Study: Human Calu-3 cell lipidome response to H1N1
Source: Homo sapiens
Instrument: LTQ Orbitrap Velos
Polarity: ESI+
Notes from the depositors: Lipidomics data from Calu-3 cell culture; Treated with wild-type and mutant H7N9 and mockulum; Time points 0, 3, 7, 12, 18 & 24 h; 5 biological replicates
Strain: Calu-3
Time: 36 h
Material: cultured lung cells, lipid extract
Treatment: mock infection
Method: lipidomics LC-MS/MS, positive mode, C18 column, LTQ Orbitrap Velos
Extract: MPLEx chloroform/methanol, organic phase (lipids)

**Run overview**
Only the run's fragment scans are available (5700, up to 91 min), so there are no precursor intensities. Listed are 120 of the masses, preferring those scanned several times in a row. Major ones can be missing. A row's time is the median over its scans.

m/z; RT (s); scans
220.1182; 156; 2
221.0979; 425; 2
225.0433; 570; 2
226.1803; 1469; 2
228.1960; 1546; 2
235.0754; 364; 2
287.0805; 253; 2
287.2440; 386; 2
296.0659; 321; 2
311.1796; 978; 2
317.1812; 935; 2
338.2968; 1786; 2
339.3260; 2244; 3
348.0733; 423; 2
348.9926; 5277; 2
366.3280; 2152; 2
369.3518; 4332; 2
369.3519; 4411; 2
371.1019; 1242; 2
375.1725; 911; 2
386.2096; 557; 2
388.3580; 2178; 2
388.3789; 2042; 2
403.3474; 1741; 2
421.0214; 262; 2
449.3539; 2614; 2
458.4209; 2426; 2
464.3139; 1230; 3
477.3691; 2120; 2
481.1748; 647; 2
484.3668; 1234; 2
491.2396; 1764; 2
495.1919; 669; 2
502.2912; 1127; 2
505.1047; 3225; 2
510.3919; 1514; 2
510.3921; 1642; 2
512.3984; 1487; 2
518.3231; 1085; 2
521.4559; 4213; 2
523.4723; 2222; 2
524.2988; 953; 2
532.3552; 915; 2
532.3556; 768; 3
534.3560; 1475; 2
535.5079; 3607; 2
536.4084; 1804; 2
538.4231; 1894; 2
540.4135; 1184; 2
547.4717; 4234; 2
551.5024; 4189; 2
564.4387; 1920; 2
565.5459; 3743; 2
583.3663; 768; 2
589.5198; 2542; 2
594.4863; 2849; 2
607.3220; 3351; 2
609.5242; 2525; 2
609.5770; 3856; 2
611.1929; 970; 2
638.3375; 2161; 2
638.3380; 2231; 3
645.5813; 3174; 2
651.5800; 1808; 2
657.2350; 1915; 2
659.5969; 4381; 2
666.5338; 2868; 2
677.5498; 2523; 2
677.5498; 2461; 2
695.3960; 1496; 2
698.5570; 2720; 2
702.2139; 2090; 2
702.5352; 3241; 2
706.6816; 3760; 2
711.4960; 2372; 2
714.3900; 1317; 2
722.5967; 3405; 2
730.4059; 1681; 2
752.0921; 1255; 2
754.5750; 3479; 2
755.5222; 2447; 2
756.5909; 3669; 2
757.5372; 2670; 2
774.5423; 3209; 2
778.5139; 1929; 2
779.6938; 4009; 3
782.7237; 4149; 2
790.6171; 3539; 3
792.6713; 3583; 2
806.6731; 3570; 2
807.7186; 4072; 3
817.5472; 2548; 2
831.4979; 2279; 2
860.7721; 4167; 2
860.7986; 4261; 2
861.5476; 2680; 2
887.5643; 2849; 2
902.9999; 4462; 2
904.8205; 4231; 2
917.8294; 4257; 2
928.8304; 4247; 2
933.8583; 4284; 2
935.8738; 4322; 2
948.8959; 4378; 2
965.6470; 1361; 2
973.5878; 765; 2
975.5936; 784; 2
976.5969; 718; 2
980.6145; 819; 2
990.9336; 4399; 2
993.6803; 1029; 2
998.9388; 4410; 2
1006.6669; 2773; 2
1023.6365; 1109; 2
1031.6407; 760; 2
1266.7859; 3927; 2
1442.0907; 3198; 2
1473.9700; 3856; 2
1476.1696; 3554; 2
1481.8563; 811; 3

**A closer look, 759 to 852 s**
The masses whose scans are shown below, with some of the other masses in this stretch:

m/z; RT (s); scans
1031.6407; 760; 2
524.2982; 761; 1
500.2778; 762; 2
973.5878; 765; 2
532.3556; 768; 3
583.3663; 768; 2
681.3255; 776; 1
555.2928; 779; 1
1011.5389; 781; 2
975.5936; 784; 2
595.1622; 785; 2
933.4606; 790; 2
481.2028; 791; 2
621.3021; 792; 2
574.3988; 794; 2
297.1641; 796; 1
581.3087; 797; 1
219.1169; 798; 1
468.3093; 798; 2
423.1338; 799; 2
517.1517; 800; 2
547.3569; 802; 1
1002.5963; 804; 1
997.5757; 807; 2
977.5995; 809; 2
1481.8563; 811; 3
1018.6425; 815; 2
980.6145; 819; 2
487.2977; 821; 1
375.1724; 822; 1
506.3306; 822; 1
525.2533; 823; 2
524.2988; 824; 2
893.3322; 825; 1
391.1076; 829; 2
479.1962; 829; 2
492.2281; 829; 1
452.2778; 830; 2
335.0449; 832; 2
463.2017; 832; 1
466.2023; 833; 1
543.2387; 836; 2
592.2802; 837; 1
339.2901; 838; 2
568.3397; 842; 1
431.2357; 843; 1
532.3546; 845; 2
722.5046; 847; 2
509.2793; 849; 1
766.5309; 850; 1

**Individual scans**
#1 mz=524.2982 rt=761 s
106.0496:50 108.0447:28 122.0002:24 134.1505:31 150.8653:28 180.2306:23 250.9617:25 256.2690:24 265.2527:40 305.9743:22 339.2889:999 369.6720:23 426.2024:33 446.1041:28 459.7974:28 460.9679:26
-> Composition C24H47NO9P+; not identified further. (p = 1.00). Likely class: Glycerophospholipids.
Annotated peaks: 106.0496 = C3H8NO3+; 339.2889 = C21H39O3+

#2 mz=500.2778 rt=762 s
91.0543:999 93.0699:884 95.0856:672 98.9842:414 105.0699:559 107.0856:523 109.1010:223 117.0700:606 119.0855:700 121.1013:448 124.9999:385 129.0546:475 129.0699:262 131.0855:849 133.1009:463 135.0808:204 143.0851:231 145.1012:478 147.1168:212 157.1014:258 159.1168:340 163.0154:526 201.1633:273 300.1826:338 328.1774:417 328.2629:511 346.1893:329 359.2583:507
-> Composition C25H43NO7P+; not identified further. (p = 1.00). Likely class: Glycerophospholipids.
Annotated peaks: 91.0543 = C7H7+; 93.0699 = C7H9+; 95.0856 = C7H11+; 98.9842 = H4O4P+; 105.0699 = C8H9+; 107.0856 = C8H11+; 109.1010 = C8H13+; 117.0700 = C9H9+; 119.0855 = C9H11+; 121.1013 = C9H13+; 124.9999 = C2H6O4P+; 129.0546 = C6H9O3+; 129.0699 = C10H9+; 131.0855 = C10H11+; 133.1009 = C10H13+; 135.0808 = C9H11O+; 143.0851 = C11H11+; 145.1012 = C11H13+; 147.1168 = C11H15+; 157.1014 = C12H13+; 159.1168 = C12H15+; 163.0154 = C5H8O4P+; 201.1633 = C15H21+; 328.2629 = C22H34NO+; 359.2583 = C23H35O3+

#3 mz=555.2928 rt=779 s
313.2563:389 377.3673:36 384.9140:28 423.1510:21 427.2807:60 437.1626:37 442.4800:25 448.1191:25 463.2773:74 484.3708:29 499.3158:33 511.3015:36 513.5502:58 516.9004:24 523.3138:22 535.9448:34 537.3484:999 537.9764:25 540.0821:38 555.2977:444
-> Ion formula probably C30H44NaO8+.

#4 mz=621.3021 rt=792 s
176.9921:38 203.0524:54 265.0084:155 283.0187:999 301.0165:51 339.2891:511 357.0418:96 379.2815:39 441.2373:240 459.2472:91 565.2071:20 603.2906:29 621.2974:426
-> C27H51NaO12P+; most likely C27H51O12P as [M+Na]+. No structure assigned. (p = 0.97). Likely class: Glycerophospholipids.
Annotated peaks: 203.0524 = C6H12NaO6+; 265.0084 = C6H11NaO8P+; 283.0187 = C6H13NaO9P+; 339.2891 = C21H39O3+; 441.2373 = C21H39NaO6P+; 459.2472 = C21H41NaO7P+; 621.2974 = C27H51NaO12P+ (precursor)

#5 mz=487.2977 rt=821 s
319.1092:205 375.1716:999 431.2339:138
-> C29H44O4P+; most likely C29H43O4P as [M+H]+. No structure assigned. (p = 0.94). Likely class: Organic phosphoric acids and derivatives.
Candidates for C29H43O4P [M+H]+, with the chance of each: CC(C)(C)c1cc2c(c(C(C)(C)C)c1)OP(=O)(O)Oc1c(cc(C(C)(C)C)cc1C(C)(C)C)C2 48%; CC(C)(C)c1ccc2c(C(C)(C)C)c1Cc1c(C(C)(C)C)ccc(c1C(C)(C)C)OP(=O)(O)O2 4%; COP1(=O)Oc2c(cc(C(C)(C)C)cc2C(C)(C)C)-c2cc(C(C)(C)C)cc(C(C)(C)C)c2O1 4%; CC(C)(C)c1cc2c(c(C(C)(C)C)c1)Cc1c(cc(C(C)(C)C)cc1C(C)(C)C)OP(=O)(O)O2 4%; something else 40%
Annotated peaks: 319.1092 = C17H20O4P+; 375.1716 = C21H28O4P+; 431.2339 = C25H36O4P+ (loss of C4H8)

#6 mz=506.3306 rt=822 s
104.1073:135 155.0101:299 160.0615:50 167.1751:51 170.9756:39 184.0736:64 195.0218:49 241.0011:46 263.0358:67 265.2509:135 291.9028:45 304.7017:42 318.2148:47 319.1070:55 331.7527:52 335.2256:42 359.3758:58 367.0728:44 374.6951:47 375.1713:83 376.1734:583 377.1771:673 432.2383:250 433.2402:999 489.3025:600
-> Ion formula probably C29H47NO4P+. What was isolated is the M+2 isotope of that ion.

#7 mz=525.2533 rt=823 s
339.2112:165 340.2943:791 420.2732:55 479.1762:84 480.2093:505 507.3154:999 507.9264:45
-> Ion formula probably C29H43KO4P+. This ion alone may not settle the call. Much of the strong signal is not assigned to this ion.

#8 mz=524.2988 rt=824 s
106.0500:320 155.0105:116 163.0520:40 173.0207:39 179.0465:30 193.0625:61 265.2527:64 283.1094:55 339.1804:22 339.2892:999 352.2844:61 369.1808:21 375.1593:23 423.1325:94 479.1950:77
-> [M+H]+ of LPS 18:1, C24H46NO9P. (p = 0.95).
Annotated peaks: 106.0500 = C3H8NO3+; 155.0105 = C3H8O5P+; 193.0625 = C7H14O4P+; 265.2527 = C18H33O+; 283.1094 = C14H20O4P+; 339.2892 = C21H39O3+; 352.2844 = C21H38NO3+

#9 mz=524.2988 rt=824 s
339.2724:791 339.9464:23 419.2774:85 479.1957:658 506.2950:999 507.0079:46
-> Composition C24H47NO9P+; not identified further. A better scan would help confirm this.

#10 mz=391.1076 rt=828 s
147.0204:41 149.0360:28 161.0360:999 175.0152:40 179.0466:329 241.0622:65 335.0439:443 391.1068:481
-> Reads as metal adduct ion. (p = 0.65)

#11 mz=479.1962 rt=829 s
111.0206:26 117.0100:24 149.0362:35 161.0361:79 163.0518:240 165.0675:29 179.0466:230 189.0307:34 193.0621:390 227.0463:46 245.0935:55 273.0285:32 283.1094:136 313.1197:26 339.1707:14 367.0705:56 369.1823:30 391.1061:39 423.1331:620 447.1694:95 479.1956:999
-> Ion formula probably C21H37O8P2+. (p = 0.58).
Annotated peaks: 111.0206 = C2H8O3P+; 149.0362 = C5H10O3P+; 161.0361 = C6H10O3P+; 163.0518 = C6H12O3P+; 165.0675 = C6H14O3P+; 179.0466 = C6H12O4P+; 189.0307 = C7H10O4P+; 193.0621 = C7H14O4P+; 227.0463 = C10H12O4P+; 245.0935 = C11H18O4P+; 273.0285 = C7H15O7P2+; 283.1094 = C14H20O4P+; 313.1197 = C15H22O5P+; 367.0705 = C13H21O8P2+; 369.1823 = C19H30O5P+; 391.1061 = C16H25O7P2+ (loss of C5H12O); 423.1331 = C17H29O8P2+ (loss of C4H8); 447.1694 = C20H33O7P2+ (loss of CH4O); 479.1956 = C21H37O8P2+ (precursor)

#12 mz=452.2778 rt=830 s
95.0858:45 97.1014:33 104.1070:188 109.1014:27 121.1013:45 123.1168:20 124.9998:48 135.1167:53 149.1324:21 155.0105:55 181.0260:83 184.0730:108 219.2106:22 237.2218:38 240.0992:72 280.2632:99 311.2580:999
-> Composition C21H43NO7P+; not identified further. (p = 1.00). Likely class: Glycerophospholipids.
Annotated peaks: 95.0858 = C7H11+; 104.1070 = C5H14NO+; 121.1013 = C9H13+; 124.9998 = C2H6O4P+; 135.1167 = C10H15+; 155.0105 = C3H8O5P+; 181.0260 = C5H10O5P+; 184.0730 = C5H15NO4P+; 240.0992 = C8H19NO5P+; 280.2632 = C18H34NO+; 311.2580 = C19H35O3+

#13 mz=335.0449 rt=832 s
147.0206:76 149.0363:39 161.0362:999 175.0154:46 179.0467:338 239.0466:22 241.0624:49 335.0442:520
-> Reads as metal adduct ion. (p = 0.74)

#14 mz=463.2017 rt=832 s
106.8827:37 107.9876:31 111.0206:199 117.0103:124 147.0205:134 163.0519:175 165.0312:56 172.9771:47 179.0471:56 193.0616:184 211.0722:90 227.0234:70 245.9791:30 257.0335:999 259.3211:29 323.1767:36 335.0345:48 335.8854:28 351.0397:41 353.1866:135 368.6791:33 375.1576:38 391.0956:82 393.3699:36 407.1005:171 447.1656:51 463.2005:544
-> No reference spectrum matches. Formula candidates: C21H37O7P2+ 0.12.

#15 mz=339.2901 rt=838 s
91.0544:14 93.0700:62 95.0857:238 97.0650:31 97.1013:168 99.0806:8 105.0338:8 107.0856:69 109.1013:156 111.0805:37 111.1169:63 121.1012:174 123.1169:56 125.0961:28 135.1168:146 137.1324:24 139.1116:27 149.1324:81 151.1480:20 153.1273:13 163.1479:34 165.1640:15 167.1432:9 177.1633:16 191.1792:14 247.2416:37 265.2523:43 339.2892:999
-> Composition C21H39O3+; not identified further. (p = 1.00).
Annotated peaks: 91.0544 = C7H7+; 93.0700 = C7H9+; 95.0857 = C7H11+; 97.0650 = C6H9O+; 97.1013 = C7H13+; 107.0856 = C8H11+; 109.1013 = C8H13+; 111.0805 = C7H11O+; 111.1169 = C8H15+; 121.1012 = C9H13+; 123.1169 = C9H15+; 125.0961 = C8H13O+; 135.1168 = C10H15+; 137.1324 = C10H17+; 139.1116 = C9H15O+; 149.1324 = C11H17+; 151.1480 = C11H19+; 153.1273 = C10H17O+; 163.1479 = C12H19+; 165.1640 = C12H21+; 177.1633 = C13H21+; 191.1792 = C14H23+; 247.2416 = C18H31+ (loss of C3H8O3); 265.2523 = C18H33O+ (loss of C3H6O2); 339.2892 = C21H39O3+ (precursor)

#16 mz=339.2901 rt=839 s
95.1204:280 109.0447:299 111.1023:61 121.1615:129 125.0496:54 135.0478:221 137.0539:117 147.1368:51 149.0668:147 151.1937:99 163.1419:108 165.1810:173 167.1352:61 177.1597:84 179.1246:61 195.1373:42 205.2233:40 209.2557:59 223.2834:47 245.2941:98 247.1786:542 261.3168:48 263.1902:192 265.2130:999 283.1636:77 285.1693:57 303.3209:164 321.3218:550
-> Composition C21H39O3+; not identified further. A better scan would help confirm this.

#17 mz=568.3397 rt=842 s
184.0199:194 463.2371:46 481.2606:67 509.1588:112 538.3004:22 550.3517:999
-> Composition C30H51NO7P+; not identified further. A better scan would help confirm this. Much of the strong signal is not assigned to this ion.

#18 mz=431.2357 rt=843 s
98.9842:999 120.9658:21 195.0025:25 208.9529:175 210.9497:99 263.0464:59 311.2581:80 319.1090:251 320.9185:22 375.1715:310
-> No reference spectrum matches. Formula candidates: C25H36O4P+ 0.09. Neutral losses: C4H8 to 375.1715.

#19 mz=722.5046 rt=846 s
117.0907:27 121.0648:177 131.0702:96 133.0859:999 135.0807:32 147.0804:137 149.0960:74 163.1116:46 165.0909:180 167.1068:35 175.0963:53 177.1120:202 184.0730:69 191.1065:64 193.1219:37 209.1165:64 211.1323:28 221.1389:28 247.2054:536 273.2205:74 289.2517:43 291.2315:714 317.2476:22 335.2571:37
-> [M+NH4]+ of C37H68O12; a weak lead is CCCCCCCCCc1ccc(OCCOCCOCCOCCOCCOCCOCCOCCOCCOCCOCCO)cc1 or something close to it. (p = 0.53). Likely class: Phenol ethers.
Candidates for C37H68O12 [M+NH4]+, with the chance of each: CCCCCCCCCc1ccc(OCCOCCOCCOCCOCCOCCOCCOCCOCCOCCOCCO)cc1 34%; CCCCCCC(C)(C)c1ccc(OCCOCCOCCOCCOCCOCCOCCOCCOCCOCCOCCO)cc1 5%; CCC(C)CCC(CC)c1ccc(OCCOCCOCCOCCOCCOCCOCCOCCOCCOCCOCCO)cc1 5%; CCCCCC(C)(CC)c1ccc(OCCOCCOCCOCCOCCOCCOCCOCCOCCOCCOCCO)cc1 4%; something else 52%
Annotated peaks: 121.0648 = C8H9O+; 131.0702 = C6H11O3+; 133.0859 = C6H13O3+; 147.0804 = C10H11O+; 149.0960 = C10H13O+; 163.1116 = C11H15O+; 165.0909 = C10H13O2+; 175.0963 = C8H15O4+; 177.1120 = C8H17O4+; 191.1065 = C12H15O2+; 209.1165 = C12H17O3+; 247.2054 = C17H27O+; 273.2205 = C19H29O+; 289.2517 = C20H33O+; 291.2315 = C19H31O2+

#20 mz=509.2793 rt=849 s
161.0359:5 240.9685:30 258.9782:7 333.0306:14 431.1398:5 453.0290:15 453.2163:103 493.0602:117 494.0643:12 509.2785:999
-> Composition C29H43NaO4P+; not identified further. This ion alone may not settle the call.

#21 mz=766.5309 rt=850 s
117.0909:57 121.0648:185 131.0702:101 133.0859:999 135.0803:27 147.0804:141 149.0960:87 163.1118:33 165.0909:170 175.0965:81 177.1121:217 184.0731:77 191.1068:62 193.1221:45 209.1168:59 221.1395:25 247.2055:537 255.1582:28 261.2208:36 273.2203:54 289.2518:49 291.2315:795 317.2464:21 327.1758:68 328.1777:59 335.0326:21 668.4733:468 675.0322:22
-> Composition C39H76NO13+; not identified further. (p = 0.97). Likely class: Phenol ethers.
Annotated peaks: 117.0909 = C6H13O2+; 121.0648 = C8H9O+; 131.0702 = C6H11O3+; 133.0859 = C6H13O3+; 147.0804 = C10H11O+; 149.0960 = C10H13O+; 165.0909 = C10H13O2+; 175.0965 = C8H15O4+; 177.1121 = C8H17O4+; 191.1068 = C12H15O2+; 193.1221 = C12H17O2+; 209.1168 = C12H17O3+; 247.2055 = C17H27O+; 273.2203 = C19H29O+; 289.2518 = C20H33O+; 291.2315 = C19H31O2+; 327.1758 = C24H23O+; 668.4733 = C37H66NO9+

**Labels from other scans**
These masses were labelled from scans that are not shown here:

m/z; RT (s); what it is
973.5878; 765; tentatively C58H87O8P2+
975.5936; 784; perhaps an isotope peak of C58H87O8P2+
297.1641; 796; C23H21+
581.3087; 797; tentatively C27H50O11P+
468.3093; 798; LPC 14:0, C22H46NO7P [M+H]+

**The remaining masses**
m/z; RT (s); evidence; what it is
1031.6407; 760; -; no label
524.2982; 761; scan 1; C24H47NO9P+
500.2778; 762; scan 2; C25H43NO7P+
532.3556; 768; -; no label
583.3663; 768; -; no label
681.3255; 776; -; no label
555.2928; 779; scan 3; tentatively C30H44NaO8+
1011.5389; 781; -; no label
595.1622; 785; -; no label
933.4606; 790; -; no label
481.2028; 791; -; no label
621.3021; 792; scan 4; probably C27H51O12P [M+Na]+
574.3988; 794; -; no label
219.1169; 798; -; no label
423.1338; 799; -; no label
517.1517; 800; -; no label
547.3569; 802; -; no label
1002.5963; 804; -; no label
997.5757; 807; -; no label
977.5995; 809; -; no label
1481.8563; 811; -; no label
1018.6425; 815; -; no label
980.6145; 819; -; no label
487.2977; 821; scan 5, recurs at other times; probably C29H43O4P [M+H]+ (perhaps background, or a peak's tail)
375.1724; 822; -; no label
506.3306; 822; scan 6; perhaps an isotope peak of C29H47NO4P+
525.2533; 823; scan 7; tentatively C29H43KO4P+ (the spectrum may be mixed)
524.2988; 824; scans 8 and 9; LPS 18:1, C24H46NO9P [M+H]+
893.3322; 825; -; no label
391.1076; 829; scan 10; probably a metal adduct ion
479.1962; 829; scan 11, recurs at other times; tentatively C21H37O8P2+ (perhaps background, or a peak's tail)
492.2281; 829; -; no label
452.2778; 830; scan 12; C21H43NO7P+
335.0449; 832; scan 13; probably a metal adduct ion
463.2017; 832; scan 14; no label
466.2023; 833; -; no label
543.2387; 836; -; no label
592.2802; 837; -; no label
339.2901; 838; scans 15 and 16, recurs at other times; C21H39O3+ (perhaps background, or a peak's tail)
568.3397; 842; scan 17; probably C30H51NO7P+ (the spectrum may be mixed)
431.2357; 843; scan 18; no label
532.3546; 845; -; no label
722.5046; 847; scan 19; tentatively CCCCCCCCCc1ccc(OCCOCCOCCOCCOCCOCCOCCOCCOCCOCCOCCO)cc1 or an isomer, C37H68O12 [M+NH4]+, usually a lab contaminant
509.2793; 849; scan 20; probably C29H43NaO4P+
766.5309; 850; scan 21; C39H76NO13+